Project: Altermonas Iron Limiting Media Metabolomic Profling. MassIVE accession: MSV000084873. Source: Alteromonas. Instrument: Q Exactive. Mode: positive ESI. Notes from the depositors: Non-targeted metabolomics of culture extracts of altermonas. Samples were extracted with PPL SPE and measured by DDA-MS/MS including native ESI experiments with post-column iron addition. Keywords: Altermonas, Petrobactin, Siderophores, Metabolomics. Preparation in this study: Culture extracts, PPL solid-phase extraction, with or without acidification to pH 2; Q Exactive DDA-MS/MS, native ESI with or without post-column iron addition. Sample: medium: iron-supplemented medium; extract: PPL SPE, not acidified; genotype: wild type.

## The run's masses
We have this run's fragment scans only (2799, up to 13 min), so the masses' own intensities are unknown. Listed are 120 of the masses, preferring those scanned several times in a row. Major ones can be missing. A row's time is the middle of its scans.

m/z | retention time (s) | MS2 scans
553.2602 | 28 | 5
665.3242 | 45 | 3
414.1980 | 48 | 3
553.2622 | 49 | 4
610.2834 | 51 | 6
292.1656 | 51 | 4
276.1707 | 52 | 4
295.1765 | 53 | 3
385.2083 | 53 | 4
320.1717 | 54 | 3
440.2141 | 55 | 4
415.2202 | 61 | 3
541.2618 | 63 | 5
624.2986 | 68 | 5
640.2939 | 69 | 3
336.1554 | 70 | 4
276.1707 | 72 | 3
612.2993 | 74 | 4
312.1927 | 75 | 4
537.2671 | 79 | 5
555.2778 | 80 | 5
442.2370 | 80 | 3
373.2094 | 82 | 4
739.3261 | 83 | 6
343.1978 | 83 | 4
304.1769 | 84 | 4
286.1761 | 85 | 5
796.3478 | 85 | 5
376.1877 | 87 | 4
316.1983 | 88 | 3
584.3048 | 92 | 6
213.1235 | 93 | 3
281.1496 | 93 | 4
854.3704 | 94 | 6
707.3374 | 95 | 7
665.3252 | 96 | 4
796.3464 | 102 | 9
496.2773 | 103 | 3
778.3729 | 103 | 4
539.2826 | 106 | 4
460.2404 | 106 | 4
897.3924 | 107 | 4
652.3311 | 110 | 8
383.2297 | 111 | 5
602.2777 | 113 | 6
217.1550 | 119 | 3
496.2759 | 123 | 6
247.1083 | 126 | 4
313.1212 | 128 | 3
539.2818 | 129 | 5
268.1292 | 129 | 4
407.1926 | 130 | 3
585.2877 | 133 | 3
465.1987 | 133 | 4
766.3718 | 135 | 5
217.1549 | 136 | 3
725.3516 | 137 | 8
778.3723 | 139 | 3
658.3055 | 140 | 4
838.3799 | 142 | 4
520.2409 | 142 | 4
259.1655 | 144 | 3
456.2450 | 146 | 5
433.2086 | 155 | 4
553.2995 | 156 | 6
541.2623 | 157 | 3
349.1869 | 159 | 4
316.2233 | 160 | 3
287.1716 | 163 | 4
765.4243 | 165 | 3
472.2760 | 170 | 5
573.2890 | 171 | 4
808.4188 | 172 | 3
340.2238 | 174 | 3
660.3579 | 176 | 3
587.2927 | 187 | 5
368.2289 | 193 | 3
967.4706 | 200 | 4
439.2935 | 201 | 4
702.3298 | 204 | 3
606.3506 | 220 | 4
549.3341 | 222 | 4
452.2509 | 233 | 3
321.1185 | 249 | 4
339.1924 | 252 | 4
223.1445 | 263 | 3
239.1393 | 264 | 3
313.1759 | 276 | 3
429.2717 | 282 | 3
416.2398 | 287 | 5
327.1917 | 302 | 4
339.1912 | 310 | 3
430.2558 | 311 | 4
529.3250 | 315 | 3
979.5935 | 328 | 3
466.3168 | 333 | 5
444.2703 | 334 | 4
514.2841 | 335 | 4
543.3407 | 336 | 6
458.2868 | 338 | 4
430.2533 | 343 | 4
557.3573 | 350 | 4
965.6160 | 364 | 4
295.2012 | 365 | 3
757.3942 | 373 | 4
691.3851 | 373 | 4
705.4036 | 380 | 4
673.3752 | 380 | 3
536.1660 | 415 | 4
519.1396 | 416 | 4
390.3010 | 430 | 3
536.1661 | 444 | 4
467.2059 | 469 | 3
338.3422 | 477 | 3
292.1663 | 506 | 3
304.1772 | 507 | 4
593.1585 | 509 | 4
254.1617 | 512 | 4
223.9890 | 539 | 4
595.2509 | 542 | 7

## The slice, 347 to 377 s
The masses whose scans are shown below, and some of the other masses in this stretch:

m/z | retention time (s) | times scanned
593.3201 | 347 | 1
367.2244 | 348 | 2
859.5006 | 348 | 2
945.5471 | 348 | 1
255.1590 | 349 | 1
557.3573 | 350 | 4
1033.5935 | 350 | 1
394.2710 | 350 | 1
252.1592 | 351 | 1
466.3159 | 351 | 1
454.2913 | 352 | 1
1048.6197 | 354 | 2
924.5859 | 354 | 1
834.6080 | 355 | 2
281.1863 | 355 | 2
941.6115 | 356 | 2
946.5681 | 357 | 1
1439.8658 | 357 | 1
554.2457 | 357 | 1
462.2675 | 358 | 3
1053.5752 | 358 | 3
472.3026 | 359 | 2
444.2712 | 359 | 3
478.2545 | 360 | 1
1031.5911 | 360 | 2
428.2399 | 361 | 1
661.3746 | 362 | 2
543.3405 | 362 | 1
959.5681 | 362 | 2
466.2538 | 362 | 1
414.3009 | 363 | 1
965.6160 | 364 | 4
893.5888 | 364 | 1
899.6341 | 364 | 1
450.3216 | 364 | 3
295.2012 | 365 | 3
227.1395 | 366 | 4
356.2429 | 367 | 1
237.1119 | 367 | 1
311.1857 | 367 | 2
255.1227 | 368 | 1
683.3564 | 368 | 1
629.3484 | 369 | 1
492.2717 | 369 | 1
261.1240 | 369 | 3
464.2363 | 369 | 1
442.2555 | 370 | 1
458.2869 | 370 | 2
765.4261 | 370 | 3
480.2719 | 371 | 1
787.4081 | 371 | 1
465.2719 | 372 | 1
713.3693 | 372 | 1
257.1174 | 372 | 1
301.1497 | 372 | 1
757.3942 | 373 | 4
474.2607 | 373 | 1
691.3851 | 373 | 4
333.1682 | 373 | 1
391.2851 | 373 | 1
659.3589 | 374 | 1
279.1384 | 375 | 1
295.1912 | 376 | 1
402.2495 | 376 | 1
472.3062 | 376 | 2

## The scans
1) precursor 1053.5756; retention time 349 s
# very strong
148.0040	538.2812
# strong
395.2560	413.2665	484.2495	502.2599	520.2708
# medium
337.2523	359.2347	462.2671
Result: Ion formula C52H90N2NaO14S2+; adduct and structure open. Estimated probability 1.00.

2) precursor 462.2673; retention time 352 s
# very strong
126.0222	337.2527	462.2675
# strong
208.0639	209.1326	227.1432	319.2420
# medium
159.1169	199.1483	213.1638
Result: Tentative composition C26H40NO4S+. Estimated probability 0.64.
Annotated peaks: 126.0222 C2H8NO3S+; 159.1169 C12H15+; 199.1483 C15H19+; 208.0639 C7H14NO4S+; 209.1326 C16H17+; 213.1638 C16H21+; 227.1432 C16H19O+; 319.2420 C24H31+; 337.2527 C24H33O+; 462.2675 C26H40NO4S+ precursor

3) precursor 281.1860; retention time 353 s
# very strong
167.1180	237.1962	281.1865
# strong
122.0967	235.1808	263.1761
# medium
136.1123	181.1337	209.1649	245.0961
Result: Ion formula C15H25N2O3+; adduct and structure open. Estimated probability 0.99.
Annotated peaks: 122.0967 C8H12N+; 136.1123 C9H14N+; 167.1180 C9H15N2O+; 181.1337 C10H17N2O+; 209.1649 C12H21N2O+; 235.1808 C14H23N2O+; 237.1962 C14H25N2O+; 263.1761 C15H23N2O2+; 281.1865 C15H25N2O3+ precursor

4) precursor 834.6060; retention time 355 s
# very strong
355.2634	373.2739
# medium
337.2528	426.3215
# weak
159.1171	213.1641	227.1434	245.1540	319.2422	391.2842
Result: Ion formula C48H84NO10+; adduct and structure open. Estimated probability 0.95.
Annotated peaks: 319.2422 C24H31+; 337.2528 C24H33O+; 355.2634 C24H35O2+; 373.2739 C24H37O3+; 426.3215 C24H44NO5+

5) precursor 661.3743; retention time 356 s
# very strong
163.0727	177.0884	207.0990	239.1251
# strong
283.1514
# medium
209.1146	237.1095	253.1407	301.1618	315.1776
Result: Ranked ion formulas (unconfirmed): C38H54NaO8+ 0.12. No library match.

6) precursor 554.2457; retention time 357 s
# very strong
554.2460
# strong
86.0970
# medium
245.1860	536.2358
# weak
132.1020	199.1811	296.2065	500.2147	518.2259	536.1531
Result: Precursor loses H2O to 536.2358, 2 H2O to 518.2259, 3 H2O to 500.2147. By mass alone: 86.0970 C5H12N+. Commonly read as 86.0970 (leucine or isoleucine immonium), though other structures fit. No formula scored well. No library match.

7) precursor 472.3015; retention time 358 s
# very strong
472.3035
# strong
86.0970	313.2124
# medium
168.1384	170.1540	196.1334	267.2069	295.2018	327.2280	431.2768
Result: Ranked ion formulas (unconfirmed): C23H42N3O7+ 0.58. The first would be C23H41N3O7 as [M+H]+. If C23H42N3O7+: fragment formulas: 431.2768 C21H39N2O7+, 327.2280 C17H31N2O4+, 313.2124 C16H29N2O4+, 295.2018 C16H27N2O3+, 267.2069 C15H27N2O2+, 196.1334 C11H18NO2+, 170.1540 C10H20NO+, 168.1384 C10H18NO+, 86.0970 C5H12N+. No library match.

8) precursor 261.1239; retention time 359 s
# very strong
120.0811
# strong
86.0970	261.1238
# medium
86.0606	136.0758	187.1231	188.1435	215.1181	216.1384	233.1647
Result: Ion C14H17N2O3+, likely [M+H]+ of C14H16N2O3; structure open. Estimated probability 0.96.
Annotated peaks: 86.0606 C4H8NO+; 86.0970 C5H12N+; 120.0811 C8H10N+; 136.0758 C8H10NO+; 187.1231 C12H15N2+; 215.1181 C13H15N2O+; 261.1238 C14H17N2O3+ precursor
Ranked candidates for C14H16N2O3 [M+H]+: 0.26 cyclo(Phe-4-Hyp), O=C1C(Cc2ccccc2)N=C(O)C2CC(O)CN12; 0.10 cyclo(-L-Phe-D-6-Hyp), O=C1C(Cc2ccccc2)N=C(O)C2(O)CCCN12; 0.04 3S-hydroxylcyclo(S-Pro-S-Phe), O=C1NC(Cc2ccccc2)C(=O)N2C(O)CCC12; 0.60 not listed

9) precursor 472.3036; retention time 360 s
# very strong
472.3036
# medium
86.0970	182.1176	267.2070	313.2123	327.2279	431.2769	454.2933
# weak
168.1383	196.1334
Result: [M+Na]+ of C26H43NO5: Glycoursodeoxycholic acid, CC(CCC(=O)NCC(=O)O)C1CCC2C3C(O)CC4CC(O)CCC4(C)C3CCC12C, or an isomer much like it. This ion alone may not settle the call. Estimated probability 0.93.
Annotated peaks: 86.0970 C5H12N+; 168.1383 C10H18NO+; 182.1176 C10H16NO2+; 196.1334 C11H18NO2+; 313.2123 C19H30NaO2+; 327.2279 C20H32NaO2+; 431.2769 C24H40NaO5+; 454.2933 C26H41NNaO4+; 472.3036 C26H43NNaO5+ precursor

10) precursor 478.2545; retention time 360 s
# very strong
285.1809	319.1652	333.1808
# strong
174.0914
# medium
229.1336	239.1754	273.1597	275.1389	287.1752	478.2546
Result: Ion C24H36N3O7+, likely [M+H]+ of C24H35N3O7; structure open. Estimated probability 0.92.
Annotated peaks: 174.0914 C11H12NO+; 229.1336 C14H17N2O+; 239.1754 C13H23N2O2+; 273.1597 C16H21N2O2+; 275.1389 C15H19N2O3+; 285.1809 C14H25N2O4+; 287.1752 C17H23N2O2+; 319.1652 C17H23N2O4+; 333.1808 C18H25N2O4+; 478.2546 C24H36N3O7+ precursor

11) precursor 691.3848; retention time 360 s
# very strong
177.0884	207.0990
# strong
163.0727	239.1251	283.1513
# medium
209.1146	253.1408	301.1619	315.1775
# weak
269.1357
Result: Ranked ion formulas (unconfirmed): C39H56NaO9+ 0.09. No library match.

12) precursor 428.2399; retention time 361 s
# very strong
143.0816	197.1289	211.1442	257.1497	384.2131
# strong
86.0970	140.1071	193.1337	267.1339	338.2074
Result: Ranked ion formulas (unconfirmed): C20H34N3O7+ 0.80. The first would be C20H33N3O7 as [M+H]+. If C20H34N3O7+: assigned ions: 384.2131 C18H30N3O6+, 338.2074 C17H28N3O4+, 267.1339 C13H19N2O4+, 257.1497 C12H21N2O4+, 211.1442 C11H19N2O2+, 197.1289 C10H17N2O2+, 193.1337 C11H17N2O+, 143.0816 C6H11N2O2+, 140.1071 C8H14NO+, 86.0970 C5H12N+. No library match.

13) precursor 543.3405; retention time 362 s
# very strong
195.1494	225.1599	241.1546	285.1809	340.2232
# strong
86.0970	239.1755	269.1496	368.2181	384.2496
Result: Tentative composition C26H47N4O8+. Estimated probability 0.59.
Annotated peaks: 86.0970 C5H12N+; 195.1494 C11H19N2O+; 225.1599 C12H21N2O2+; 239.1755 C13H23N2O2+; 241.1546 C12H21N2O3+; 269.1496 C13H21N2O4+; 285.1809 C14H25N2O4+; 340.2232 C17H30N3O4+; 368.2181 C18H30N3O5+; 384.2496 C19H34N3O5+

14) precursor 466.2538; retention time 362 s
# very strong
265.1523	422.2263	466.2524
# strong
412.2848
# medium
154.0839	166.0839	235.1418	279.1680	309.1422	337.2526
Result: Ion C21H37N3NaO7+, likely [M+Na]+ of C21H37N3O7; structure open. Estimated probability 0.80.
Annotated peaks: 154.0839 C6H13NNaO2+; 166.0839 C7H13NNaO2+; 235.1418 C11H20N2NaO2+; 265.1523 C12H22N2NaO3+; 279.1680 C13H24N2NaO3+; 309.1422 C13H22N2NaO5+; 422.2263 C19H33N3NaO6+; 466.2524 C21H37N3NaO7+ precursor

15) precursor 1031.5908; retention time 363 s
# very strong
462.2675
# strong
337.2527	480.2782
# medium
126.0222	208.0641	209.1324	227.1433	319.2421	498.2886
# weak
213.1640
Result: Ion formula C52H91N2O14S2+; adduct and structure open. Estimated probability 1.00.
Annotated peaks: 126.0222 C2H8NO3S+; 208.0641 C7H14NO4S+; 213.1640 C16H21+; 227.1433 C16H19O+

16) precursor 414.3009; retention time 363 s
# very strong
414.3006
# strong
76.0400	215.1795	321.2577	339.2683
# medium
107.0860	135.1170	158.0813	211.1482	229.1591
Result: Ion formula C26H40NO3+; adduct and structure open. Estimated probability 1.00. Class: Steroids and steroid derivatives. Possibly formed in the source.
Annotated peaks: 76.0400 C2H6NO2+; 107.0860 C8H11+; 135.1170 C10H15+; 158.0813 C7H12NO3+; 211.1482 C16H19+; 215.1795 C16H23+; 229.1591 C16H21O+; 321.2577 C24H33+; 339.2683 C24H35O+; 414.3006 C26H40NO3+ precursor

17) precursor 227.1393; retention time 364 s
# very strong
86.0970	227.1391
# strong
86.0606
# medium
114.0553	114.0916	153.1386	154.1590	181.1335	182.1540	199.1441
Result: Ion formula C11H19N2O3+; adduct and structure open. Estimated probability 1.00. Class: Carboxylic acids and derivatives.
Annotated peaks: 86.0606 C4H8NO+; 86.0970 C5H12N+; 114.0553 C5H8NO2+; 114.0916 C6H12NO+; 153.1386 C9H17N2+; 181.1335 C10H17N2O+; 199.1441 C10H19N2O2+; 227.1391 C11H19N2O3+ precursor

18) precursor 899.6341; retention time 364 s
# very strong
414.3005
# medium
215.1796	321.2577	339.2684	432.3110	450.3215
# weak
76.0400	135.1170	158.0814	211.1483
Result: Ion formula C52H87N2O10+; adduct and structure open. Estimated probability 1.00. Class: Steroids and steroid derivatives.
Annotated peaks: 76.0400 C2H6NO2+; 215.1796 C16H23+; 321.2577 C24H33+; 339.2684 C24H35O+; 414.3005 C26H40NO3+; 432.3110 C26H42NO4+; 450.3215 C26H44NO5+

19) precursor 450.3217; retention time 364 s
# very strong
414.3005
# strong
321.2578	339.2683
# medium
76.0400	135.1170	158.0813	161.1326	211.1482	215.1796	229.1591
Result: [M+H]+ of C26H43NO5: Glycoursodeoxycholic acid, CC(CCC(=O)NCC(=O)O)C1CCC2C3C(O)CC4CC(O)CCC4(C)C3CCC12C, or an isomer much like it. Estimated probability 0.98.
Annotated peaks: 76.0400 C2H6NO2+; 135.1170 C10H15+; 158.0813 C7H12NO3+; 161.1326 C12H17+; 211.1482 C16H19+; 215.1796 C16H23+; 229.1591 C16H21O+; 321.2578 C24H33+; 339.2683 C24H35O+; 414.3005 C26H40NO3+

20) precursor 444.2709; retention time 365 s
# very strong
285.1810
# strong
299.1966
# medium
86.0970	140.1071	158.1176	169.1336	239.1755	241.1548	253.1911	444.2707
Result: Appears at about the same time as scan 14, and together they fit one molecule, C21H37N3O7, as [M+Na]+ there and [M+H]+ here. So this ion is probably C21H38N3O7+.
Annotated peaks: 86.0970 C5H12N+; 140.1071 C8H14NO+; 158.1176 C8H16NO2+; 169.1336 C9H17N2O+; 239.1755 C13H23N2O2+; 241.1548 C12H21N2O3+; 253.1911 C14H25N2O2+; 285.1810 C14H25N2O4+; 299.1966 C15H27N2O4+; 444.2707 C21H38N3O7+ precursor

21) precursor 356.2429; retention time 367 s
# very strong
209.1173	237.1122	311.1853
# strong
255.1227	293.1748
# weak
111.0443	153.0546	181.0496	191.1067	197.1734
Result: Ion C19H34NO5+, likely [M+NH4]+ of C19H30O5; structure open. Estimated probability 0.87.
Annotated peaks: 209.1173 C12H17O3+; 255.1227 C13H19O5+; 293.1748 C17H25O4+; 311.1853 C17H27O5+

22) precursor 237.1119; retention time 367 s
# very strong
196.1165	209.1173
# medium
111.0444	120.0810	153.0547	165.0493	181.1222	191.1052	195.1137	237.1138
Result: Ion formula C13H17O4+; adduct and structure open. Estimated probability 0.99.
Annotated peaks: 111.0444 C6H7O2+; 153.0547 C8H9O3+; 181.1222 C11H17O2+; 209.1173 C12H17O3+; 237.1138 C13H17O4+ precursor
Ranked candidates for C13H16O4 [M+H]+: 0.11 CC1(C)CC(=O)C2=C(C1)OC1OC(=O)CC21C; 0.06 CC1(C)CC(=O)C2=C(C1)OC1(CCC(=O)O1)C2; 0.83 not listed

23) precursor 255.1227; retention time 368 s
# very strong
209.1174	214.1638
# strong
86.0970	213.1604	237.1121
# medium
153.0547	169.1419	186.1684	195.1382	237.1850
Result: Precursor loses H2O to 237.1121, CH2O2 to 209.1174. By mass alone: 86.0970 C5H12N+. Commonly read as 86.0970 (leucine or isoleucine immonium), though other structures fit. No formula scored well. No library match.

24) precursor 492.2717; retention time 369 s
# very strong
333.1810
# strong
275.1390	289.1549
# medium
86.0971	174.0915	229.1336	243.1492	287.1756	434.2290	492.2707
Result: By mass alone: 86.0971 C5H12N+. Ranked ion formulas (unconfirmed): C25H38N3O7+ 0.42. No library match.

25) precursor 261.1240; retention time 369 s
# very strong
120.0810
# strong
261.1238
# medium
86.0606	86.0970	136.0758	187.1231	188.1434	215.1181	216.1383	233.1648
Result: Ion C14H17N2O3+, likely [M+H]+ of C14H16N2O3; structure open. Estimated probability 0.96. Class: Carboxylic acids and derivatives.
Annotated peaks: 86.0606 C4H8NO+; 86.0970 C5H12N+; 120.0810 C8H10N+; 136.0758 C8H10NO+; 187.1231 C12H15N2+; 215.1181 C13H15N2O+; 261.1238 C14H17N2O3+ precursor
Ranked candidates for C14H16N2O3 [M+H]+: 0.26 cyclo(Phe-4-Hyp), O=C1C(Cc2ccccc2)N=C(O)C2CC(O)CN12; 0.10 cyclo(-L-Phe-D-6-Hyp), O=C1C(Cc2ccccc2)N=C(O)C2(O)CCCN12; 0.04 3S-hydroxylcyclo(S-Pro-S-Phe), O=C1NC(Cc2ccccc2)C(=O)N2C(O)CCC12; 0.60 not listed

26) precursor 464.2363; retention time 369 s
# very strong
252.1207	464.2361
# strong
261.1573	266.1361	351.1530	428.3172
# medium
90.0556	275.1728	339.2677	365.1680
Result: Ion formula C21H35N3NaO7+; adduct and structure open. This ion alone may not settle the call. Estimated probability 0.90.
Annotated peaks: 90.0556 C3H8NO2+; 261.1573 C13H22N2NaO2+; 275.1728 C14H24N2NaO2+; 351.1530 C15H24N2NaO6+; 365.1680 C16H26N2NaO6+; 464.2361 C21H35N3NaO7+ precursor

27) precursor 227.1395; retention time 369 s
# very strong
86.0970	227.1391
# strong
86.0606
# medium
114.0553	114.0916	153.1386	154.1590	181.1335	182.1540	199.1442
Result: Ion formula C11H19N2O3+; adduct and structure open. Estimated probability 1.00. Class: Carboxylic acids and derivatives.
Annotated peaks: 86.0606 C4H8NO+; 86.0970 C5H12N+; 114.0553 C5H8NO2+; 114.0916 C6H12NO+; 153.1386 C9H17N2+; 181.1335 C10H17N2O+; 199.1442 C10H19N2O2+; 227.1391 C11H19N2O3+ precursor

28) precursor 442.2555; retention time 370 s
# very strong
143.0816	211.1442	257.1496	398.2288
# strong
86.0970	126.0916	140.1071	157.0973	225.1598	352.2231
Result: Ion formula C21H36N3O7+; adduct and structure open. Estimated probability 0.93.
Annotated peaks: 86.0970 C5H12N+; 126.0916 C7H12NO+; 140.1071 C8H14NO+; 143.0816 C6H11N2O2+; 157.0973 C7H13N2O2+; 211.1442 C11H19N2O2+; 225.1598 C12H21N2O2+; 257.1496 C12H21N2O4+; 352.2231 C18H30N3O4+; 398.2288 C19H32N3O6+

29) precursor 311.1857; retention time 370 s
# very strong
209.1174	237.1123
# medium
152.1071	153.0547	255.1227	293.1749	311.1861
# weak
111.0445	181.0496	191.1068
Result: Tentative composition C17H27O5+. Estimated probability 0.83.
Annotated peaks: 153.0547 C8H9O3+; 181.0496 C9H9O4+; 191.1068 C12H15O2+; 209.1174 C12H17O3+; 237.1123 C13H17O4+; 255.1227 C13H19O5+; 293.1749 C17H25O4+; 311.1861 C17H27O5+ precursor

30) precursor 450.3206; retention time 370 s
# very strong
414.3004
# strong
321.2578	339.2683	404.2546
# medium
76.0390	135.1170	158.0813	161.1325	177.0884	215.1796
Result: [M+H]+ of C26H43NO5: Glycoursodeoxycholic acid, CC(CCC(=O)NCC(=O)O)C1CCC2C3C(O)CC4CC(O)CCC4(C)C3CCC12C, or an isomer much like it. Estimated probability 0.96.
Annotated peaks: 76.0390 C2H6NO2+; 135.1170 C10H15+; 158.0813 C7H12NO3+; 161.1325 C12H17+; 215.1796 C16H23+; 321.2578 C24H33+; 339.2683 C24H35O+; 404.2546 C24H36O5+•; 414.3004 C26H40NO3+

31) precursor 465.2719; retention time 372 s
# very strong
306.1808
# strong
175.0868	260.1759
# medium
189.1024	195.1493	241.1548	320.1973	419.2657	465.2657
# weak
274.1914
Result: Precursor loses CH2O2 to 419.2657. Ranked ion formulas (unconfirmed): C23H37N4O6+ 0.36. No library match.

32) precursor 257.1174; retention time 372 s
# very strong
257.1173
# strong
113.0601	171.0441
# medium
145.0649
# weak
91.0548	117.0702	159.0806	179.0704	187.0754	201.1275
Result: Ion formula C16H17O3+; adduct and structure open. Estimated probability 1.00.
Annotated peaks: 91.0548 C7H7+; 113.0601 C6H9O2+; 117.0702 C9H9+; 145.0649 C10H9O+; 159.0806 C11H11O+; 171.0441 C11H7O2+; 179.0704 C10H11O3+; 187.0754 C12H11O2+; 201.1275 C14H17O+; 257.1173 C16H17O3+ precursor

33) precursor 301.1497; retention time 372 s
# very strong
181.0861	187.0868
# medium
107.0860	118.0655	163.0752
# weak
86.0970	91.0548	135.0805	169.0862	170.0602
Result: By mass alone: 118.0655 C8H8N+. No formula scored well. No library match.

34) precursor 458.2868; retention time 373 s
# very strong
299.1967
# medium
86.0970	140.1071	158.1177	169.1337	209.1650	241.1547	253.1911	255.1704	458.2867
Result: Ion C22H40N3O7+, likely [M+H]+ of C22H39N3O7; structure open. Estimated probability 0.80.
Annotated peaks: 86.0970 C5H12N+; 140.1071 C8H14NO+; 158.1177 C8H16NO2+; 169.1337 C9H17N2O+; 209.1650 C12H21N2O+; 241.1547 C12H21N2O3+; 253.1911 C14H25N2O2+; 255.1704 C13H23N2O3+; 299.1967 C15H27N2O4+; 458.2867 C22H40N3O7+ precursor

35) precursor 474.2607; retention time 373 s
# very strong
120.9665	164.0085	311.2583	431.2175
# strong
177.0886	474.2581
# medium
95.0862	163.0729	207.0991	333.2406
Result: Ion C21H42NNaO7P+, likely [M+Na]+ of C21H42NO7P; structure open. Estimated probability 0.97. Class: Glycerophospholipids.
Annotated peaks: 95.0862 C7H11+; 163.0729 C8H12NaO2+; 164.0085 C2H8NNaO4P+; 177.0886 C9H14NaO2+; 207.0991 C10H16NaO3+; 311.2583 C19H35O3+; 333.2406 C19H34NaO3+; 431.2175 C19H37NaO7P+; 474.2581 C21H42NNaO7P+ precursor

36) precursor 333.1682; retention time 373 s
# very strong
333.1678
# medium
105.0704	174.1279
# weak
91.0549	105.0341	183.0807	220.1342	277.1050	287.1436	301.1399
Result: Ion C17H26NaO5+, likely [M+Na]+ of C17H26O5; structure open. This ion alone may not settle the call. Estimated probability 0.77.
Annotated peaks: 91.0549 C7H7+; 105.0341 C7H5O+; 105.0704 C8H9+; 183.0807 C13H11O+; 277.1050 C13H18NaO5+; 301.1399 C16H22NaO4+; 333.1678 C17H26NaO5+ precursor

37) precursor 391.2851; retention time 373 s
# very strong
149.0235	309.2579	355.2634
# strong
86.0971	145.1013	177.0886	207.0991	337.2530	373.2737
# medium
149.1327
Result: Precursor loses H2O to 373.2737, 2 H2O to 355.2634, 3 H2O to 337.2530. By mass alone: 149.1327 C11H17+, 145.1013 C11H13+, 86.0971 C5H12N+. Commonly read as 86.0971 (leucine or isoleucine immonium), though other structures fit. No formula scored well. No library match.

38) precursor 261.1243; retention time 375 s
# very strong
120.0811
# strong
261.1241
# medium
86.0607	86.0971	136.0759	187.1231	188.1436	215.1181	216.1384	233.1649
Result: Ion C14H17N2O3+, likely [M+H]+ of C14H16N2O3; structure open. Estimated probability 0.96.
Annotated peaks: 86.0607 C4H8NO+; 86.0971 C5H12N+; 120.0811 C8H10N+; 136.0759 C8H10NO+; 187.1231 C12H15N2+; 215.1181 C13H15N2O+; 261.1241 C14H17N2O3+ precursor
Ranked candidates for C14H16N2O3 [M+H]+: 0.26 cyclo(Phe-4-Hyp), O=C1C(Cc2ccccc2)N=C(O)C2CC(O)CN12; 0.10 cyclo(-L-Phe-D-6-Hyp), O=C1C(Cc2ccccc2)N=C(O)C2(O)CCCN12; 0.04 3S-hydroxylcyclo(S-Pro-S-Phe), O=C1NC(Cc2ccccc2)C(=O)N2C(O)CCC12; 0.60 not listed

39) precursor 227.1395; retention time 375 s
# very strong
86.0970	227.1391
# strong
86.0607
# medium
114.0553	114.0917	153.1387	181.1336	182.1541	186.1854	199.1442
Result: Ion formula C11H19N2O3+; adduct and structure open. Estimated probability 1.00.
Annotated peaks: 86.0607 C4H8NO+; 86.0970 C5H12N+; 114.0553 C5H8NO2+; 114.0917 C6H12NO+; 153.1387 C9H17N2+; 181.1336 C10H17N2O+; 199.1442 C10H19N2O2+; 227.1391 C11H19N2O3+ precursor

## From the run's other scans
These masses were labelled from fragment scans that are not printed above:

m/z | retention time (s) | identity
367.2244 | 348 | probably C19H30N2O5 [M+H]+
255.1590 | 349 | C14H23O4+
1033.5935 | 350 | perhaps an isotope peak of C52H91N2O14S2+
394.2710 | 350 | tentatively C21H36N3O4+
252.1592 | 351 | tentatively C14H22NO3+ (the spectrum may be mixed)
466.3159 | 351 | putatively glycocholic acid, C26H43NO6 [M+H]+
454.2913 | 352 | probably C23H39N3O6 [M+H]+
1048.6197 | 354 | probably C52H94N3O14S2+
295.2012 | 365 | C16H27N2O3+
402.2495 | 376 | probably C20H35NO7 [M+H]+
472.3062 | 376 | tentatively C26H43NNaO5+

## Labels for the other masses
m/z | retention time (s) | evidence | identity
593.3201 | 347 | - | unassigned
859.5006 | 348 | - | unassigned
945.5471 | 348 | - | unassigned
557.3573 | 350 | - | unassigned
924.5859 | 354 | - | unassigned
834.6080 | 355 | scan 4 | C48H84NO10+
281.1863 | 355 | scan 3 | C15H25N2O3+
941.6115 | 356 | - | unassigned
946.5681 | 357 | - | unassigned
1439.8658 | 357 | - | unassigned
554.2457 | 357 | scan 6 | unassigned
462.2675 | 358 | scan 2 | tentatively C26H40NO4S+
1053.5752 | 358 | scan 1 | C52H90N2NaO14S2+
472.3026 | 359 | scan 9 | likely Glycoursodeoxycholic acid or an isomer, C26H43NO5 [M+Na]+
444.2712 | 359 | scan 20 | probably C21H37N3O7 [M+H]+
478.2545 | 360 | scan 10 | probably C24H35N3O7 [M+H]+
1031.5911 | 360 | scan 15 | C52H91N2O14S2+
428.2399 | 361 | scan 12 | unassigned
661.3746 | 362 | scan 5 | unassigned
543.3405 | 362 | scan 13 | tentatively C26H47N4O8+
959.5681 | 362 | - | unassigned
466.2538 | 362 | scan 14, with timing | probably [M+Na]+ of the molecule that gives 444.2712 (C21H37N3O7)
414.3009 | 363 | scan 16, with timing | probably [M+H-2H2O]+ of the molecule that gives 450.3216 (Glycoursodeoxycholic acid or an isomer)
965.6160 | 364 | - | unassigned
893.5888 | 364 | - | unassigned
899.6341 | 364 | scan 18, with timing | probably [2M+H]+ of the molecule that gives 450.3216 (Glycoursodeoxycholic acid or an isomer)
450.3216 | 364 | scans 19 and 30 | Glycoursodeoxycholic acid or an isomer, C26H43NO5 [M+H]+
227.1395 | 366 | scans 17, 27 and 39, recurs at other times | C11H19N2O3+ (perhaps background, or a peak's tail)
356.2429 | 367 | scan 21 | probably C19H30O5 [M+NH4]+
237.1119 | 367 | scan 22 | C13H17O4+
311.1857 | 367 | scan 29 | tentatively C17H27O5+
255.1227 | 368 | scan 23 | unassigned
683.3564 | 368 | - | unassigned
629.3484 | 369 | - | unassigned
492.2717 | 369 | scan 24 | unassigned
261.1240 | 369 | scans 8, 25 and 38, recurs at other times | probably C14H16N2O3 [M+H]+ (perhaps background, or a peak's tail)
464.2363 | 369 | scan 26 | probably C21H35N3NaO7+
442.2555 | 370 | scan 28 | C21H36N3O7+
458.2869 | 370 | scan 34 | probably C22H39N3O7 [M+H]+
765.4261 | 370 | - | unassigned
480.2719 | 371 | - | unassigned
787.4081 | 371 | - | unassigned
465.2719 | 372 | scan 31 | unassigned
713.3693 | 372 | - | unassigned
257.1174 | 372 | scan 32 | C16H17O3+
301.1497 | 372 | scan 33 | unassigned
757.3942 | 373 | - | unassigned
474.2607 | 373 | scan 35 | probably C21H42NO7P [M+Na]+
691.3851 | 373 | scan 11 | unassigned
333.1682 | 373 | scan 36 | probably C17H26O5 [M+Na]+
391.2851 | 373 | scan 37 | unassigned
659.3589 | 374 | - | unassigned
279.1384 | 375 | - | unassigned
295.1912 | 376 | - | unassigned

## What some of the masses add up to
- At 359 s, 2 masses probably come from one molecule, C21H37N3O7: 444.2712 [M+H]+ and 466.2538 [M+Na]+.
- At 364 s, 3 masses probably come from one molecule, Glycoursodeoxycholic acid or an isomer (C26H43NO5): 450.3216 [M+H]+, 414.3009 [M+H-2H2O]+ and 899.6341 [2M+H]+.